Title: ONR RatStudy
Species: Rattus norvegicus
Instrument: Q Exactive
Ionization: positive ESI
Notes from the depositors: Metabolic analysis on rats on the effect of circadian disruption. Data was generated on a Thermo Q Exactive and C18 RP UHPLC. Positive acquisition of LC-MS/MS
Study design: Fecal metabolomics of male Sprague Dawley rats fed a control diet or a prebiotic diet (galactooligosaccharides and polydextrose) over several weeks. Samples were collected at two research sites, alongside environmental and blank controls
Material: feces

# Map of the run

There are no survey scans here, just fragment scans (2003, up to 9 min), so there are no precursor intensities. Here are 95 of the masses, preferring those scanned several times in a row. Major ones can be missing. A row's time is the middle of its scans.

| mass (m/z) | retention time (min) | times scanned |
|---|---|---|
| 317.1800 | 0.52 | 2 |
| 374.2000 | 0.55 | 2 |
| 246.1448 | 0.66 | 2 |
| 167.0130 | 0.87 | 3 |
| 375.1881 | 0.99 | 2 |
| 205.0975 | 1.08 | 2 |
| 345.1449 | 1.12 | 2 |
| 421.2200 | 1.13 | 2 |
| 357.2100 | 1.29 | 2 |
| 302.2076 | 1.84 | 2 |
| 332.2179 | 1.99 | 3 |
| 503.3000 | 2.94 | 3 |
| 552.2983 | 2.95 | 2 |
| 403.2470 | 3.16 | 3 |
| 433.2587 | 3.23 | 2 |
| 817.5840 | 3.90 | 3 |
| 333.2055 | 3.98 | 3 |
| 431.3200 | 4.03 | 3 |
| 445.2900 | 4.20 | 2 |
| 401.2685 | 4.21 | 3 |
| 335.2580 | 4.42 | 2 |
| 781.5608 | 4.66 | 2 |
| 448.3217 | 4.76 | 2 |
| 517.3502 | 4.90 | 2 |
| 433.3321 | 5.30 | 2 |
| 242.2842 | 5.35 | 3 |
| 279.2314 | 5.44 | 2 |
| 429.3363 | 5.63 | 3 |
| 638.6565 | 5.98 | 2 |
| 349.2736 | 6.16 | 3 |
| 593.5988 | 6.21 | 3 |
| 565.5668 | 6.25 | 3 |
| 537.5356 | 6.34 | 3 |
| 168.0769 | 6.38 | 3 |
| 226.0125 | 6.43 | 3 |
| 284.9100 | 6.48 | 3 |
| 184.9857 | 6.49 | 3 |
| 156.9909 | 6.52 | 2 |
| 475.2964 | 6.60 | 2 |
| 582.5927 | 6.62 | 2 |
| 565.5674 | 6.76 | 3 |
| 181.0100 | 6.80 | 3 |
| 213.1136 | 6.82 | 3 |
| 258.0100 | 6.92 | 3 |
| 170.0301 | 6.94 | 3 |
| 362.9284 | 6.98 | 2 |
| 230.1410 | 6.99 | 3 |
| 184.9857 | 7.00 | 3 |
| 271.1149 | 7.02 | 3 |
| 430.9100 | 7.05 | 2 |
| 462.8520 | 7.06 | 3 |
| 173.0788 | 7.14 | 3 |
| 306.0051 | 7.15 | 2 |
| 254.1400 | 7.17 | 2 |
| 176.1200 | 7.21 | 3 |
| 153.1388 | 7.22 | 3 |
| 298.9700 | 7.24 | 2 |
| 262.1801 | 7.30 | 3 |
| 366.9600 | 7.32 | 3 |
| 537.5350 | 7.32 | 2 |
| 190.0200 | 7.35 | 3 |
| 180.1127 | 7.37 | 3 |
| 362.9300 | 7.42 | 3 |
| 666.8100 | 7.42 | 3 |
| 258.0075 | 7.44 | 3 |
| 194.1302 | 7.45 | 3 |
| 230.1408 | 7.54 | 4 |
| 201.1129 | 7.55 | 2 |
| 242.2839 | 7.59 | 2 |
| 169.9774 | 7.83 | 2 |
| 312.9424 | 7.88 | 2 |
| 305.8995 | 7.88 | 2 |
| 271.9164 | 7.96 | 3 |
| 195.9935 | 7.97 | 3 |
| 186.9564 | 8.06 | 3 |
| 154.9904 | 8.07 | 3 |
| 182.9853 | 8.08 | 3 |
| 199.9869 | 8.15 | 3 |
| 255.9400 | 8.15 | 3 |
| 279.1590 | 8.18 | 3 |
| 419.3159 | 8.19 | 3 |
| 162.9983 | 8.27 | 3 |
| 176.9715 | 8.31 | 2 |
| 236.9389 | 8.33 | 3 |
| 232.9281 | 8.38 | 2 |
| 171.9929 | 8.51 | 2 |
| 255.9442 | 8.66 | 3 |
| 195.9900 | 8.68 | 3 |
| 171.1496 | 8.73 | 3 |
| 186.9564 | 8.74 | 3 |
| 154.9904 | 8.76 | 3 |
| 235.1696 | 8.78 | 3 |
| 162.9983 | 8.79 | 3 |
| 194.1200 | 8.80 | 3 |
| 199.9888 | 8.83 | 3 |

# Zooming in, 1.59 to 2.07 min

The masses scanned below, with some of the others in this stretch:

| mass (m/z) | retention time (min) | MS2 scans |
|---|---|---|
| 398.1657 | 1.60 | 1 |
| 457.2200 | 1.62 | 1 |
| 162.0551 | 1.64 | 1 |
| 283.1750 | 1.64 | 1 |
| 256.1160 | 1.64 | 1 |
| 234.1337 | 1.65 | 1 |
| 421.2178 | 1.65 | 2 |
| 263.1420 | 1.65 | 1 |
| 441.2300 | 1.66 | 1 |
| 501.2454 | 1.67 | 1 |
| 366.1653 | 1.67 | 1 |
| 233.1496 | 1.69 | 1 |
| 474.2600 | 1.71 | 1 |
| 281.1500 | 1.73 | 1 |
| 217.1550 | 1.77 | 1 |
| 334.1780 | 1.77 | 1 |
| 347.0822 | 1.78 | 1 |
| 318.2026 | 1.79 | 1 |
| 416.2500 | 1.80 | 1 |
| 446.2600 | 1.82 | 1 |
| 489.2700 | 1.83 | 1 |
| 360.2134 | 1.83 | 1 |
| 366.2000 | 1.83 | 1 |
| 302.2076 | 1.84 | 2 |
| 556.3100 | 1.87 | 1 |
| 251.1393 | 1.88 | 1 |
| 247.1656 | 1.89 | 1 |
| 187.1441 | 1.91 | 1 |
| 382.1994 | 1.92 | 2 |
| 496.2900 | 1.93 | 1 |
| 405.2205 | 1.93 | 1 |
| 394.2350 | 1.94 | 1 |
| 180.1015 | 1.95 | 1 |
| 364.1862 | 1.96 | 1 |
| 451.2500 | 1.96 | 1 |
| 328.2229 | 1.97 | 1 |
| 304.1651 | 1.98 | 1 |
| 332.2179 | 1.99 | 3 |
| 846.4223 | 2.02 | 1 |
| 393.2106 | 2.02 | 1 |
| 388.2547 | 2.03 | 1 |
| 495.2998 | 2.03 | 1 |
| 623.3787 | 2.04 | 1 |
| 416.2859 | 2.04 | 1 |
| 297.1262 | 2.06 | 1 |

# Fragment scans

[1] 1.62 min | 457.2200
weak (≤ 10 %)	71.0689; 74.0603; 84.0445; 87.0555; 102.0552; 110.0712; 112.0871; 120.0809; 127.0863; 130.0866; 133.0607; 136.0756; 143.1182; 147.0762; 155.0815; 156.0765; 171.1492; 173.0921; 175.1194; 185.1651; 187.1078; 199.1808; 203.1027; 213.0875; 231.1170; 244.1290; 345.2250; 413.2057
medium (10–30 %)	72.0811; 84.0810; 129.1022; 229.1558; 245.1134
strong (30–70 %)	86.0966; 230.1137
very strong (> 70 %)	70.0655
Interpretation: Small ions: 120.0809 C8H10N+, 86.0966 C5H12N+, 84.0810 C5H10N+, 84.0445 C4H6NO+, 74.0603 C3H8NO+, 72.0811 C4H10N+, 70.0655 C4H8N+.

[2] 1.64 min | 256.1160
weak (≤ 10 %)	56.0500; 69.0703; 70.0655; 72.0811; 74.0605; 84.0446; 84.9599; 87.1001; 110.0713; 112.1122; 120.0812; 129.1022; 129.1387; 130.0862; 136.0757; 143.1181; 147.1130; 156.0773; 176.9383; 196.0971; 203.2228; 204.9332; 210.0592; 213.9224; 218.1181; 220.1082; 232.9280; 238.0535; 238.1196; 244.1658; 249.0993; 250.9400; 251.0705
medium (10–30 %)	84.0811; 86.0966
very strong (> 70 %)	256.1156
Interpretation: [M+Na]+ of C10H19NO5; best candidate, uncertain: Hopantenic acid, CC(C)(CO)C(O)C(=O)NCCCC(=O)O.
Candidates for C10H19NO5 [M+Na]+, with the chance of each: Hopantenic acid, CC(C)(CO)C(O)C(=O)NCCCC(=O)O: 62% | none of these: 38%
Peak formulas, by exact mass: 69.0703 C5H9+ | 70.0655 C4H8N+ | 72.0811 C4H10N+ | 74.0605 C3H8NO+ | 84.0446 C4H6NO+ | 84.0811 C5H10N+ | 86.0966 C5H12N+ | 112.1122 C7H14N+ | 120.0812 C8H10N+ | 130.0862 C6H12NO2+ | 136.0757 C8H10NO+ | 196.0971 C10H14NO3+ | 256.1156 C10H19NNaO5+ (precursor)

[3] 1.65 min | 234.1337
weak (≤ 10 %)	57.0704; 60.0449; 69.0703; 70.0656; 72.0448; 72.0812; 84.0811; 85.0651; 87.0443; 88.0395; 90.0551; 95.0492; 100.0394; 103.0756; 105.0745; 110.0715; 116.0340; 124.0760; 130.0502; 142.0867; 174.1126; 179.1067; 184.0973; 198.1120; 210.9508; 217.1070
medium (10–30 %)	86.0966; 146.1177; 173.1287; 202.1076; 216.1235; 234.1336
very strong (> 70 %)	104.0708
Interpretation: Appears at about the same time as scan 2, and the two masses fit one molecule, C10H19NO5, as [M+Na]+ there and [M+H]+ here. Without that clue: [M+H]+ of C10H19NO5; best candidate, uncertain: Methyl pantothenate, COC(=O)CCNC(=O)C(O)C(C)(C)CO. Class: Carboxylic acids and derivatives.
Candidates for C10H19NO5 [M+H]+, with the chance of each: Methyl pantothenate, COC(=O)CCNC(=O)C(O)C(C)(C)CO: 62% | none of these: 38%
Peak formulas, by exact mass: 60.0449 C2H6NO+ | 72.0448 C3H6NO+ | 85.0651 C5H9O+ | 86.0966 C5H12N+ | 88.0395 C3H6NO2+ | 104.0708 C4H10NO2+ | 130.0502 C5H8NO3+ | 146.1177 C7H16NO2+ loss of C3H4O3 | 184.0973 C9H14NO3+ | 198.1120 C10H16NO3+ loss of 2 H2O | 202.1076 C9H16NO4+ loss of CH4O | 216.1235 C10H18NO4+ loss of H2O | 234.1336 C10H20NO5+ (precursor)

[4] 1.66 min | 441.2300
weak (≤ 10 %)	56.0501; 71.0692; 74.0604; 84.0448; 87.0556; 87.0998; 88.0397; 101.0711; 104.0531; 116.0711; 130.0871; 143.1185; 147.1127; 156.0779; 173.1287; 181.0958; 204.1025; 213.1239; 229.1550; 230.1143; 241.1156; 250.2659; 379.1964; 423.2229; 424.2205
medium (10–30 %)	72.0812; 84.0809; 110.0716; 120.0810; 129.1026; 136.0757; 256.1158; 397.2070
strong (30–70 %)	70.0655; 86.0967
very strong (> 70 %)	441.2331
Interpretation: Small ions: 147.1127 C6H15N2O2+, 120.0810 C8H10N+, 116.0711 C5H10NO2+, 101.0711 C4H9N2O+, 88.0397 C3H6NO2+, 87.0556 C3H7N2O+, 86.0967 C5H12N+, 84.0809 C5H10N+, 84.0448 C4H6NO+, 74.0604 C3H8NO+, 72.0812 C4H10N+, 70.0655 C4H8N+, 56.0501 C3H6N+. Candidate ion formulas, none certain: C26H34ClN2O2+ 0.13.

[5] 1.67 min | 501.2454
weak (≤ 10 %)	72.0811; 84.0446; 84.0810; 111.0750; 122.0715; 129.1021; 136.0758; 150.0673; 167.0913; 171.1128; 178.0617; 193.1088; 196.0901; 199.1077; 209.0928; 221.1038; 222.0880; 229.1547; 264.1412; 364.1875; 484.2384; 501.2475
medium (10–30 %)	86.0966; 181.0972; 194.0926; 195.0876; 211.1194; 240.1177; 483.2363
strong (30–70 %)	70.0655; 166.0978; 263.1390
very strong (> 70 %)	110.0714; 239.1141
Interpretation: C24H33N6O6+; most likely C24H32N6O6 as [M+H]+. No structure assigned. Class: Polypeptides.
Candidates for C24H32N6O6 [M+H]+, with the chance of each: CC(O)C(NC(=O)C(N)Cc1cnc[nH]1)C(=O)N1CCCC1C(=O)NC(Cc1ccccc1)C(=O)O (in silico): 21% | none of these: 79%
Peak formulas, by exact mass: 70.0655 C4H8N+ | 72.0811 C4H10N+ | 84.0810 C5H10N+ | 86.0966 C5H12N+ | 110.0714 C5H8N3+ | 129.1021 C6H13N2O+ | 166.0978 C8H12N3O+ | 167.0913 C6H15O5+ | 171.1128 C8H15N2O2+ | 181.0972 C9H13N2O2+ | 193.1088 C9H13N4O+ | 194.0926 C9H12N3O2+ | 209.0928 C10H13N2O3+ | 211.1194 C9H15N4O2+ | 221.1038 C10H13N4O2+ | 229.1547 C11H21N2O3+ | 239.1141 C10H15N4O3+ | 263.1390 C14H19N2O3+ | 483.2363 C24H31N6O5+ loss of H2O | 501.2475 C24H33N6O6+ (precursor)

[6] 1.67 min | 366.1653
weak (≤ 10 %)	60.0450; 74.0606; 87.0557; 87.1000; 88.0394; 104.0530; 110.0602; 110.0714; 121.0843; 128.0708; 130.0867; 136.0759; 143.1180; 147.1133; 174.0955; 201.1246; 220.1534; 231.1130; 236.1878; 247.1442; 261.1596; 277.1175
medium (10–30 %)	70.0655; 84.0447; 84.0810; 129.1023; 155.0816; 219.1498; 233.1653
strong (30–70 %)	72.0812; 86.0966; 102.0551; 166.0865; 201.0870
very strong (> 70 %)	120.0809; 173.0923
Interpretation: [M+H]+ of C17H23N3O6; a weak lead is Glu-Ala-Phe, CC(NC(=O)C(N)CCC(=O)O)C(=O)NC(Cc1ccccc1)C(=O)O or something close to it.
Candidates for C17H23N3O6 [M+H]+, with the chance of each: Glu-Ala-Phe, CC(NC(=O)C(N)CCC(=O)O)C(=O)NC(Cc1ccccc1)C(=O)O: 42% | none of these: 58%
Peak formulas, by exact mass: 70.0655 C4H8N+ | 72.0812 C4H10N+ | 74.0606 C3H8NO+ | 84.0447 C4H6NO+ | 84.0810 C5H10N+ | 86.0966 C5H12N+ | 102.0551 C4H8NO2+ | 110.0714 C5H8N3+ | 120.0809 C8H10N+ | 129.1023 C6H13N2O+ | 136.0759 C8H10NO+ | 143.1180 C7H15N2O+ | 147.1133 C6H15N2O2+ | 155.0816 C7H11N2O2+ | 166.0865 C9H12NO2+ | 173.0923 C7H13N2O3+ | 201.0870 C8H13N2O4+ | 201.1246 C9H17N2O3+ | 219.1498 C13H19N2O+ | 231.1130 C13H15N2O2+ | 233.1653 C14H21N2O+ | 247.1442 C14H19N2O2+ | 261.1596 C15H21N2O2+ | 277.1175 C14H17N2O4+ loss of C3H7NO2

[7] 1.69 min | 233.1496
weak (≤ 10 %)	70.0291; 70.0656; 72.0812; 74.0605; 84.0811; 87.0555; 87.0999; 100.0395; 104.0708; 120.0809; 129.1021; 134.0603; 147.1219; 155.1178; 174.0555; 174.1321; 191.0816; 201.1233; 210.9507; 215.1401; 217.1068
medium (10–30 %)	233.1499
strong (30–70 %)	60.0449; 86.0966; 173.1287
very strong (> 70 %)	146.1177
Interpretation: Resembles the [M+H]+ spectrum of Ser-Ile (CCC(C)C(NC(=O)C(N)CO)C(=O)O, m/z 219.1339); the precursor differs by +CH2. 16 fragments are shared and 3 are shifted. So [M+H]+ of C10H20N2O4. Most simply one more CH2 (methylated form or homolog), position undetermined. Treat the relationship as a lead only.
Peak formulas, by exact mass: 60.0449 C2H6NO+ | 70.0656 C4H8N+ | 72.0812 C4H10N+ | 74.0605 C3H8NO+ | 84.0811 C5H10N+ | 86.0966 C5H12N+ | 87.0555 C3H7N2O+ | 146.1177 C7H16NO2+ loss of C3H5NO2 | 155.1178 C8H15N2O+ loss of C2H6O3 | 173.1287 C8H17N2O2+ loss of C2H4O2 | 201.1233 C9H17N2O3+ loss of CH4O | 215.1401 C10H19N2O3+ loss of H2O | 233.1499 C10H21N2O4+ (precursor)

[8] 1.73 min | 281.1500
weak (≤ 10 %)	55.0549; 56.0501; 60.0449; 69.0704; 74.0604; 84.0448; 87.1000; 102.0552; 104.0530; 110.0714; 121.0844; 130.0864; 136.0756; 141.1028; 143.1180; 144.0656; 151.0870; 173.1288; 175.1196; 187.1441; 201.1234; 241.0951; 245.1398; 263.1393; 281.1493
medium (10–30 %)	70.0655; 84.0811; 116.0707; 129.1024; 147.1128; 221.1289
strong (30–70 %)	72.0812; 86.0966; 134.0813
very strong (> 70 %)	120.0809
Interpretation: C14H21N2O4+; most likely C14H20N2O4 as [M+H]+. No structure assigned.
Candidates for C14H20N2O4 [M+H]+, with the chance of each: COC(=O)C(NC(=O)C(N)Cc1ccccc1)C(C)O (in silico): 21% | none of these: 79%
Peak formulas, by exact mass: 56.0501 C3H6N+ | 60.0449 C2H6NO+ | 70.0655 C4H8N+ | 72.0812 C4H10N+ | 74.0604 C3H8NO+ | 84.0448 C4H6NO+ | 84.0811 C5H10N+ | 86.0966 C5H12N+ | 116.0707 C5H10NO2+ | 120.0809 C8H10N+ | 129.1024 C6H13N2O+ | 130.0864 C6H12NO2+ | 134.0813 C5H12NO3+ | 143.1180 C7H15N2O+ | 144.0656 C6H10NO3+ | 147.1128 C6H15N2O2+ | 173.1288 C8H17N2O2+ | 221.1289 C12H17N2O2+ loss of C2H4O2 | 263.1393 C14H19N2O3+ loss of H2O | 281.1493 C14H21N2O4+ (precursor)

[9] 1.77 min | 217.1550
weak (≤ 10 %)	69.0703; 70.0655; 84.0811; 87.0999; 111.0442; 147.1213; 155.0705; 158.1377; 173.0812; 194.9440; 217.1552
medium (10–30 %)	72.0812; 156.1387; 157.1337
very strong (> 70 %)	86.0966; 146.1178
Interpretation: C10H21N2O3+; most likely C10H20N2O3 as [M+H]+. No structure assigned. Class: Carboxylic acids and derivatives.
Peak formulas, by exact mass: 72.0812 C4H10N+ | 86.0966 C5H12N+ | 111.0442 C6H7O2+ | 146.1178 C7H16NO2+ loss of C3H5NO | 156.1387 C9H18NO+ loss of CH3NO2 | 157.1337 C8H17N2O+ loss of C2H4O2 | 217.1552 C10H21N2O3+ (precursor)

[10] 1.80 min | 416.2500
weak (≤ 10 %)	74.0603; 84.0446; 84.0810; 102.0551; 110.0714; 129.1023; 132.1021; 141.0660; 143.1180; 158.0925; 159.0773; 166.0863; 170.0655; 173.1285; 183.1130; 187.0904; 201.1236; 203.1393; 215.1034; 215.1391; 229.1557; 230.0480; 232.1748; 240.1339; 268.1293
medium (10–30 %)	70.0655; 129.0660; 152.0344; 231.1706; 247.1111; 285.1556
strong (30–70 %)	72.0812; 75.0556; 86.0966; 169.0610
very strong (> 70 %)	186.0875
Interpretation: C18H34N5O6+; most likely C18H33N5O6 as [M+H]+. No structure assigned.
Peak formulas, by exact mass: 70.0655 C4H8N+ | 72.0812 C4H10N+ | 75.0556 C2H7N2O+ | 84.0446 C4H6NO+ | 84.0810 C5H10N+ | 86.0966 C5H12N+ | 129.0660 C5H9N2O2+ | 129.1023 C6H13N2O+ | 132.1021 C6H14NO2+ | 141.0660 C6H9N2O2+ | 143.1180 C7H15N2O+ | 152.0344 C7H6NO3+ | 158.0925 C6H12N3O2+ | 166.0863 C9H12NO2+ | 169.0610 C7H9N2O3+ | 173.1285 C8H17N2O2+ | 183.1130 C9H15N2O2+ | 186.0875 C7H12N3O3+ | 201.1236 C9H17N2O3+ | 215.1391 C10H19N2O3+ | 231.1706 C11H23N2O3+ | 240.1339 C11H18N3O3+ | 285.1556 C12H21N4O4+

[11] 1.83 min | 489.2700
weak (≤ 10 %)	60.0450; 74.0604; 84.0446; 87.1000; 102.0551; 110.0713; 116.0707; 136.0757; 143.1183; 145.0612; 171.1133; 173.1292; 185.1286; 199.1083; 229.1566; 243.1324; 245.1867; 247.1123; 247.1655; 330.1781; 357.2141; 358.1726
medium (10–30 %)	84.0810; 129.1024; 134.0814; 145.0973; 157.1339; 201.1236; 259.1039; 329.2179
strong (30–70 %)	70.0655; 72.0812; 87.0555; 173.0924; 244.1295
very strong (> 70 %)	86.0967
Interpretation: Small ions: 143.1183 C7H15N2O+, 134.0814 C5H12NO3+, 116.0707 C5H10NO2+, 102.0551 C4H8NO2+, 87.0555 C3H7N2O+, 86.0967 C5H12N+, 84.0810 C5H10N+, 84.0446 C4H6NO+, 74.0604 C3H8NO+, 72.0812 C4H10N+, 70.0655 C4H8N+, 60.0450 C2H6NO+.

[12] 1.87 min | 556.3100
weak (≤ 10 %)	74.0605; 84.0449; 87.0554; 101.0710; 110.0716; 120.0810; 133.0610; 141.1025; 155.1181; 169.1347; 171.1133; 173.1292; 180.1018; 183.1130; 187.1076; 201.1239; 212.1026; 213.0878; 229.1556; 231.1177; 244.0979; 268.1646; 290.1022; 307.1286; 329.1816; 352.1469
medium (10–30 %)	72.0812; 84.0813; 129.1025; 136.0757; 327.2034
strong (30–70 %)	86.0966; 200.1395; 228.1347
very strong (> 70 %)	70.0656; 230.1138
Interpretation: C24H42N7O8+; most likely C24H41N7O8 as [M+H]+. No structure assigned.
Candidates for C24H41N7O8 [M+H]+, with the chance of each: CCC(C)C(NC(=O)C(N)CC(N)=O)C(=O)NC(C(=O)N1CCCC1C(=O)NC(CC(N)=O)C(=O)O)C(C)C (in silico): 12% | CC(C)CC(NC(=O)C(N)CC(N)=O)C(=O)NC(C(=O)N1CCCC1C(=O)NC(CC(N)=O)C(=O)O)C(C)C (in silico): 3% | none of these: 85%
Peak formulas, by exact mass: 70.0656 C4H8N+ | 72.0812 C4H10N+ | 84.0813 C5H10N+ | 86.0966 C5H12N+ | 110.0716 C5H8N3+ | 129.1025 C6H13N2O+ | 133.0610 C4H9N2O3+ | 136.0757 C8H10NO+ | 169.1347 C9H17N2O+ | 173.1292 C8H17N2O2+ | 183.1130 C9H15N2O2+ | 187.1076 C8H15N2O3+ | 200.1395 C9H18N3O2+ | 228.1347 C10H18N3O3+ | 307.1286 C15H19N2O5+ | 329.1816 C14H25N4O5+ | 352.1469 C11H22N5O8+

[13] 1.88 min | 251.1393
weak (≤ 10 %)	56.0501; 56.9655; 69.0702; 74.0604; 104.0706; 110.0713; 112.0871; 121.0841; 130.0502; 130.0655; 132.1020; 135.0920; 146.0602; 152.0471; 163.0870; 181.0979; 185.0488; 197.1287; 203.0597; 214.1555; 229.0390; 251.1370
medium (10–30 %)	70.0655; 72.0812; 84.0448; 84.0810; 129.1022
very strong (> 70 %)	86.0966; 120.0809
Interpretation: C13H19N2O3+; most likely C13H18N2O3 as [M+H]+. No structure assigned. Class: Carboxylic acids and derivatives.
Peak formulas, by exact mass: 56.0501 C3H6N+ | 69.0702 C5H9+ | 70.0655 C4H8N+ | 72.0812 C4H10N+ | 84.0448 C4H6NO+ | 84.0810 C5H10N+ | 86.0966 C5H12N+ | 104.0706 C4H10NO2+ | 120.0809 C8H10N+ | 129.1022 C6H13N2O+ | 130.0502 C5H8NO3+ | 132.1020 C6H14NO2+ | 135.0920 C8H11N2+ | 146.0602 C9H8NO+ | 163.0870 C9H11N2O+ loss of C4H8O2 | 181.0979 C9H13N2O2+ loss of C4H6O | 197.1287 C10H17N2O2+ loss of C3H2O | 251.1370 C13H19N2O3+ (precursor)

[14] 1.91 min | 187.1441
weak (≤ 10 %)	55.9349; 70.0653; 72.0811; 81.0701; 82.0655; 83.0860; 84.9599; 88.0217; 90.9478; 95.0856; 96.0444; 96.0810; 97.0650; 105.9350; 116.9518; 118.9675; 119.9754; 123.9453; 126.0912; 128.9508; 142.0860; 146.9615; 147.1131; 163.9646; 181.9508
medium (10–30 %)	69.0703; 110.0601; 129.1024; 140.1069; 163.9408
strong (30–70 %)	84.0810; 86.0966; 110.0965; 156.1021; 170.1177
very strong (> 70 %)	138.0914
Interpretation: The ion is C9H19N2O2+.
Peak formulas, by exact mass: 69.0703 C5H9+ | 70.0653 C4H8N+ | 72.0811 C4H10N+ | 83.0860 C6H11+ | 84.0810 C5H10N+ | 86.0966 C5H12N+ | 95.0856 C7H11+ loss of C2H8N2O2 | 96.0444 C5H6NO+ | 96.0810 C6H10N+ loss of C3H9NO2 | 110.0601 C6H8NO+ | 110.0965 C7H12N+ loss of C2H7NO2 | 126.0912 C7H12NO+ loss of C2H7NO | 129.1024 C6H13N2O+ loss of C3H6O | 138.0914 C8H12NO+ | 140.1069 C8H14NO+ loss of CH5NO | 147.1131 C6H15N2O2+ loss of C3H4 | 156.1021 C8H14NO2+ loss of CH5N | 170.1177 C9H16NO2+ loss of NH3

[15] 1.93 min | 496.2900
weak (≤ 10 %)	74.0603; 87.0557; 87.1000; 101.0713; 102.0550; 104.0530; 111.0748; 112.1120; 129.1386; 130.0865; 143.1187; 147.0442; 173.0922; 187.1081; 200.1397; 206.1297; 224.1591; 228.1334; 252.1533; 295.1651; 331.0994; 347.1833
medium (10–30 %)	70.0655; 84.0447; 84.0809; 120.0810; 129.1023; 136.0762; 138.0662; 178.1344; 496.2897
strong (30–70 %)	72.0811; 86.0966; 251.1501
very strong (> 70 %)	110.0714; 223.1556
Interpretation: C22H38N7O6+; most likely C22H37N7O6 as [M+H]+. No structure assigned.
Peak formulas, by exact mass: 70.0655 C4H8N+ | 72.0811 C4H10N+ | 74.0603 C3H8NO+ | 84.0447 C4H6NO+ | 84.0809 C5H10N+ | 86.0966 C5H12N+ | 87.0557 C3H7N2O+ | 102.0550 C4H8NO2+ | 110.0714 C5H8N3+ | 120.0810 C8H10N+ | 129.1023 C6H13N2O+ | 136.0762 C8H10NO+ | 138.0662 C6H8N3O+ | 143.1187 C7H15N2O+ | 178.1344 C10H16N3+ | 187.1081 C8H15N2O3+ | 496.2897 C22H38N7O6+ (precursor)

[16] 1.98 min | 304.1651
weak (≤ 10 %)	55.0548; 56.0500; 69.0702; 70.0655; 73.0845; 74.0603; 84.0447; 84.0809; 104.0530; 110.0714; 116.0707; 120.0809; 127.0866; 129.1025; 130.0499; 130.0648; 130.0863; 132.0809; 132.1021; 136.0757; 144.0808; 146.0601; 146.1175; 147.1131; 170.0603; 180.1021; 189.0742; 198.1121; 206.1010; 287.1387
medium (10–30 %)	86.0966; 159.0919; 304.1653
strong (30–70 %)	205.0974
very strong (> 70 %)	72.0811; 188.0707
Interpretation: Neutral formula C16H21N3O3 ([M+H]+); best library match Val-trp, SMILES CC(C)C(N)C(=O)NC(Cc1c[nH]c2ccccc12)C(=O)O.
Peak formulas, by exact mass: 55.0548 C4H7+ | 56.0500 C3H6N+ | 69.0702 C5H9+ | 70.0655 C4H8N+ | 72.0811 C4H10N+ valine immonium | 74.0603 C3H8NO+ | 84.0447 C4H6NO+ | 84.0809 C5H10N+ | 86.0966 C5H12N+ | 110.0714 C5H8N3+ | 116.0707 C5H10NO2+ | 120.0809 C8H10N+ | 127.0866 C6H11N2O+ | 129.1025 C6H13N2O+ | 130.0648 C9H8N+ indolylmethyl (quinolinium) | 130.0863 C6H12NO2+ | 132.0809 C9H10N+ (*Cc1c[nH]c2ccccc12) | 136.0757 C8H10NO+ | 144.0808 C10H10N+ | 146.0601 C9H8NO+ | 147.1131 C6H15N2O2+ | 159.0919 C10H11N2+ tryptophan immonium | 170.0603 C11H8NO+ | 180.1021 C10H14NO2+ | 188.0707 C11H10NO2+ (*C(Cc1c[nH]c2ccccc12)C(=O)O) | 205.0974 C11H13N2O2+ (*NC(Cc1c[nH]c2ccccc12)C(=O)O) | 287.1387 C16H19N2O3+ loss of NH3 | 304.1653 C16H22N3O3+ (precursor)

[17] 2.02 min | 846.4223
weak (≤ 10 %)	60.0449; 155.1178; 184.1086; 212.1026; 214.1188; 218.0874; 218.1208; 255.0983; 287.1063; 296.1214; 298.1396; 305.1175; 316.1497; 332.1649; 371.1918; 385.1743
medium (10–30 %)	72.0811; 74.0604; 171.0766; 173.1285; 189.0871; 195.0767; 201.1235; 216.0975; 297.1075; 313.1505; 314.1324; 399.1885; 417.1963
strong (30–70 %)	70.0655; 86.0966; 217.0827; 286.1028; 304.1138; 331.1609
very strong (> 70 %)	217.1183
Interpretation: The ion is C35H60N9O15+.
Peak formulas, by exact mass: 60.0449 C2H6NO+ | 70.0655 C4H8N+ | 72.0811 C4H10N+ | 74.0604 C3H8NO+ | 86.0966 C5H12N+ | 171.0766 C7H11N2O3+ | 173.1285 C8H17N2O2+ | 189.0871 C7H13N2O4+ | 195.0767 C9H11N2O3+ | 201.1235 C9H17N2O3+ | 212.1026 C9H14N3O3+ | 214.1188 C9H16N3O3+ | 216.0975 C8H14N3O4+

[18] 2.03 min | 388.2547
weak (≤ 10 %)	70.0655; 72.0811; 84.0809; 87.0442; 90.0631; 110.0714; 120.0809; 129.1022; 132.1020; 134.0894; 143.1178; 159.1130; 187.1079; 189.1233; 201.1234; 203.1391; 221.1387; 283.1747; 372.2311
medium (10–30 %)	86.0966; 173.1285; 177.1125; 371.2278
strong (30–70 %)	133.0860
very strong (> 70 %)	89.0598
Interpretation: The ion is C16H38NO9+. Class: Organooxygen compounds.
Peak formulas, by exact mass: 89.0598 C4H9O2+ | 133.0860 C6H13O3+ | 177.1125 C8H17O4+ | 371.2278 C16H35O9+ loss of NH3

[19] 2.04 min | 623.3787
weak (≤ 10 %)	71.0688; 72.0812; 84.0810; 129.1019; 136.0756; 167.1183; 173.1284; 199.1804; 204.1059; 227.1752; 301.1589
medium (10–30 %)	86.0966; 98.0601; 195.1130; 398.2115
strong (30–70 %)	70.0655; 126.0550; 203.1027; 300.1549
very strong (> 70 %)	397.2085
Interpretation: C30H51N6O8+; most likely C30H50N6O8 as [M+H]+. No structure assigned. Class: Polypeptides.
Peak formulas, by exact mass: 70.0655 C4H8N+ | 72.0812 C4H10N+ | 86.0966 C5H12N+ | 98.0601 C5H8NO+ | 126.0550 C6H8NO2+ | 129.1019 C6H13N2O+ | 167.1183 C9H15N2O+ | 195.1130 C10H15N2O2+ | 199.1804 C11H23N2O+ | 203.1027 C8H15N2O4+ | 227.1752 C12H23N2O2+ | 300.1549 C13H22N3O5+ | 397.2085 C18H29N4O6+

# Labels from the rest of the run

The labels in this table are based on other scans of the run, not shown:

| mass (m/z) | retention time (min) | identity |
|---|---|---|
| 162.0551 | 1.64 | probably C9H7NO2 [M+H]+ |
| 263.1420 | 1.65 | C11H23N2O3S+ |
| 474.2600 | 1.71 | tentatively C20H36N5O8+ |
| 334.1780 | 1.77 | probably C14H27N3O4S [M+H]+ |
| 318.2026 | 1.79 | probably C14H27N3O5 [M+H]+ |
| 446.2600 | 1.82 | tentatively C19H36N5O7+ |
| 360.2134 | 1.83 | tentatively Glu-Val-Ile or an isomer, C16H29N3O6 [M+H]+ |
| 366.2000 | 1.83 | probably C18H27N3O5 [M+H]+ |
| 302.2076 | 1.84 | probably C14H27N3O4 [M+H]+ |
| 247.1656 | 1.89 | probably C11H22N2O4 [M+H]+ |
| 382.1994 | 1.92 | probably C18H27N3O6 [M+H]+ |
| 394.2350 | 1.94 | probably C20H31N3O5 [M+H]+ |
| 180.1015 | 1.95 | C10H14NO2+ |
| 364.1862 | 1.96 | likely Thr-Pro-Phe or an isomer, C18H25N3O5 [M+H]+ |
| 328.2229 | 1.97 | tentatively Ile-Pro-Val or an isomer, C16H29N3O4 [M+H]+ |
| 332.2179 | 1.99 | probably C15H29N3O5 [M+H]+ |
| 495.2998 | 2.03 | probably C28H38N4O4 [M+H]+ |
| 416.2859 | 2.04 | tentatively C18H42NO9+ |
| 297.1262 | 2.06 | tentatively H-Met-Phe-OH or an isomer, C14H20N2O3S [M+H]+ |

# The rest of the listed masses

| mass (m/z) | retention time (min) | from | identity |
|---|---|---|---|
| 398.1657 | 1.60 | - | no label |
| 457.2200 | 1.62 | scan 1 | no label |
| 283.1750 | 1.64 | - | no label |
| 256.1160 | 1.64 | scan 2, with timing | tentatively Hopantenic acid, C10H19NO5 [M+Na]+, though it may just be [M+Na]+ of the molecule that gives 234.1337 (tentatively Methyl pantothenate) |
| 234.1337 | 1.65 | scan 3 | tentatively Methyl pantothenate, C10H19NO5 [M+H]+ |
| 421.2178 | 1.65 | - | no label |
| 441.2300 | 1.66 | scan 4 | no label |
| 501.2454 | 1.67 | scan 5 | probably C24H32N6O6 [M+H]+ |
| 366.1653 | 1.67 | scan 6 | tentatively Glu-Ala-Phe or an isomer, C17H23N3O6 [M+H]+ |
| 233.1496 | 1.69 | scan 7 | probably C10H20N2O4 [M+H]+ |
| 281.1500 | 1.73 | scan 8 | probably C14H20N2O4 [M+H]+ |
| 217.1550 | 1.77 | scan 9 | probably C10H20N2O3 [M+H]+ |
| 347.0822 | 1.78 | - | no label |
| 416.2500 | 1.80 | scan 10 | probably C18H33N5O6 [M+H]+ |
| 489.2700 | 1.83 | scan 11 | no label |
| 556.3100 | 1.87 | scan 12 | probably C24H41N7O8 [M+H]+ |
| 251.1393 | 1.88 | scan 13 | probably C13H18N2O3 [M+H]+ |
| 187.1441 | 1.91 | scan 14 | C9H19N2O2+ |
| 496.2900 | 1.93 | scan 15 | probably C22H37N7O6 [M+H]+ |
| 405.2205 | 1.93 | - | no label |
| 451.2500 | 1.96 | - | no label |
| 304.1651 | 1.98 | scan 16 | putatively Val-trp, C16H21N3O3 [M+H]+ |
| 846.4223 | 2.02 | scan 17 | C35H60N9O15+ |
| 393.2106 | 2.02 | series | probably a PEG-type polymer or detergent, one of a series 44.026 Da apart in neutral mass |
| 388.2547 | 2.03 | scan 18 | C16H38NO9+ |
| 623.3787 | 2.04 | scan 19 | probably C30H50N6O8 [M+H]+ |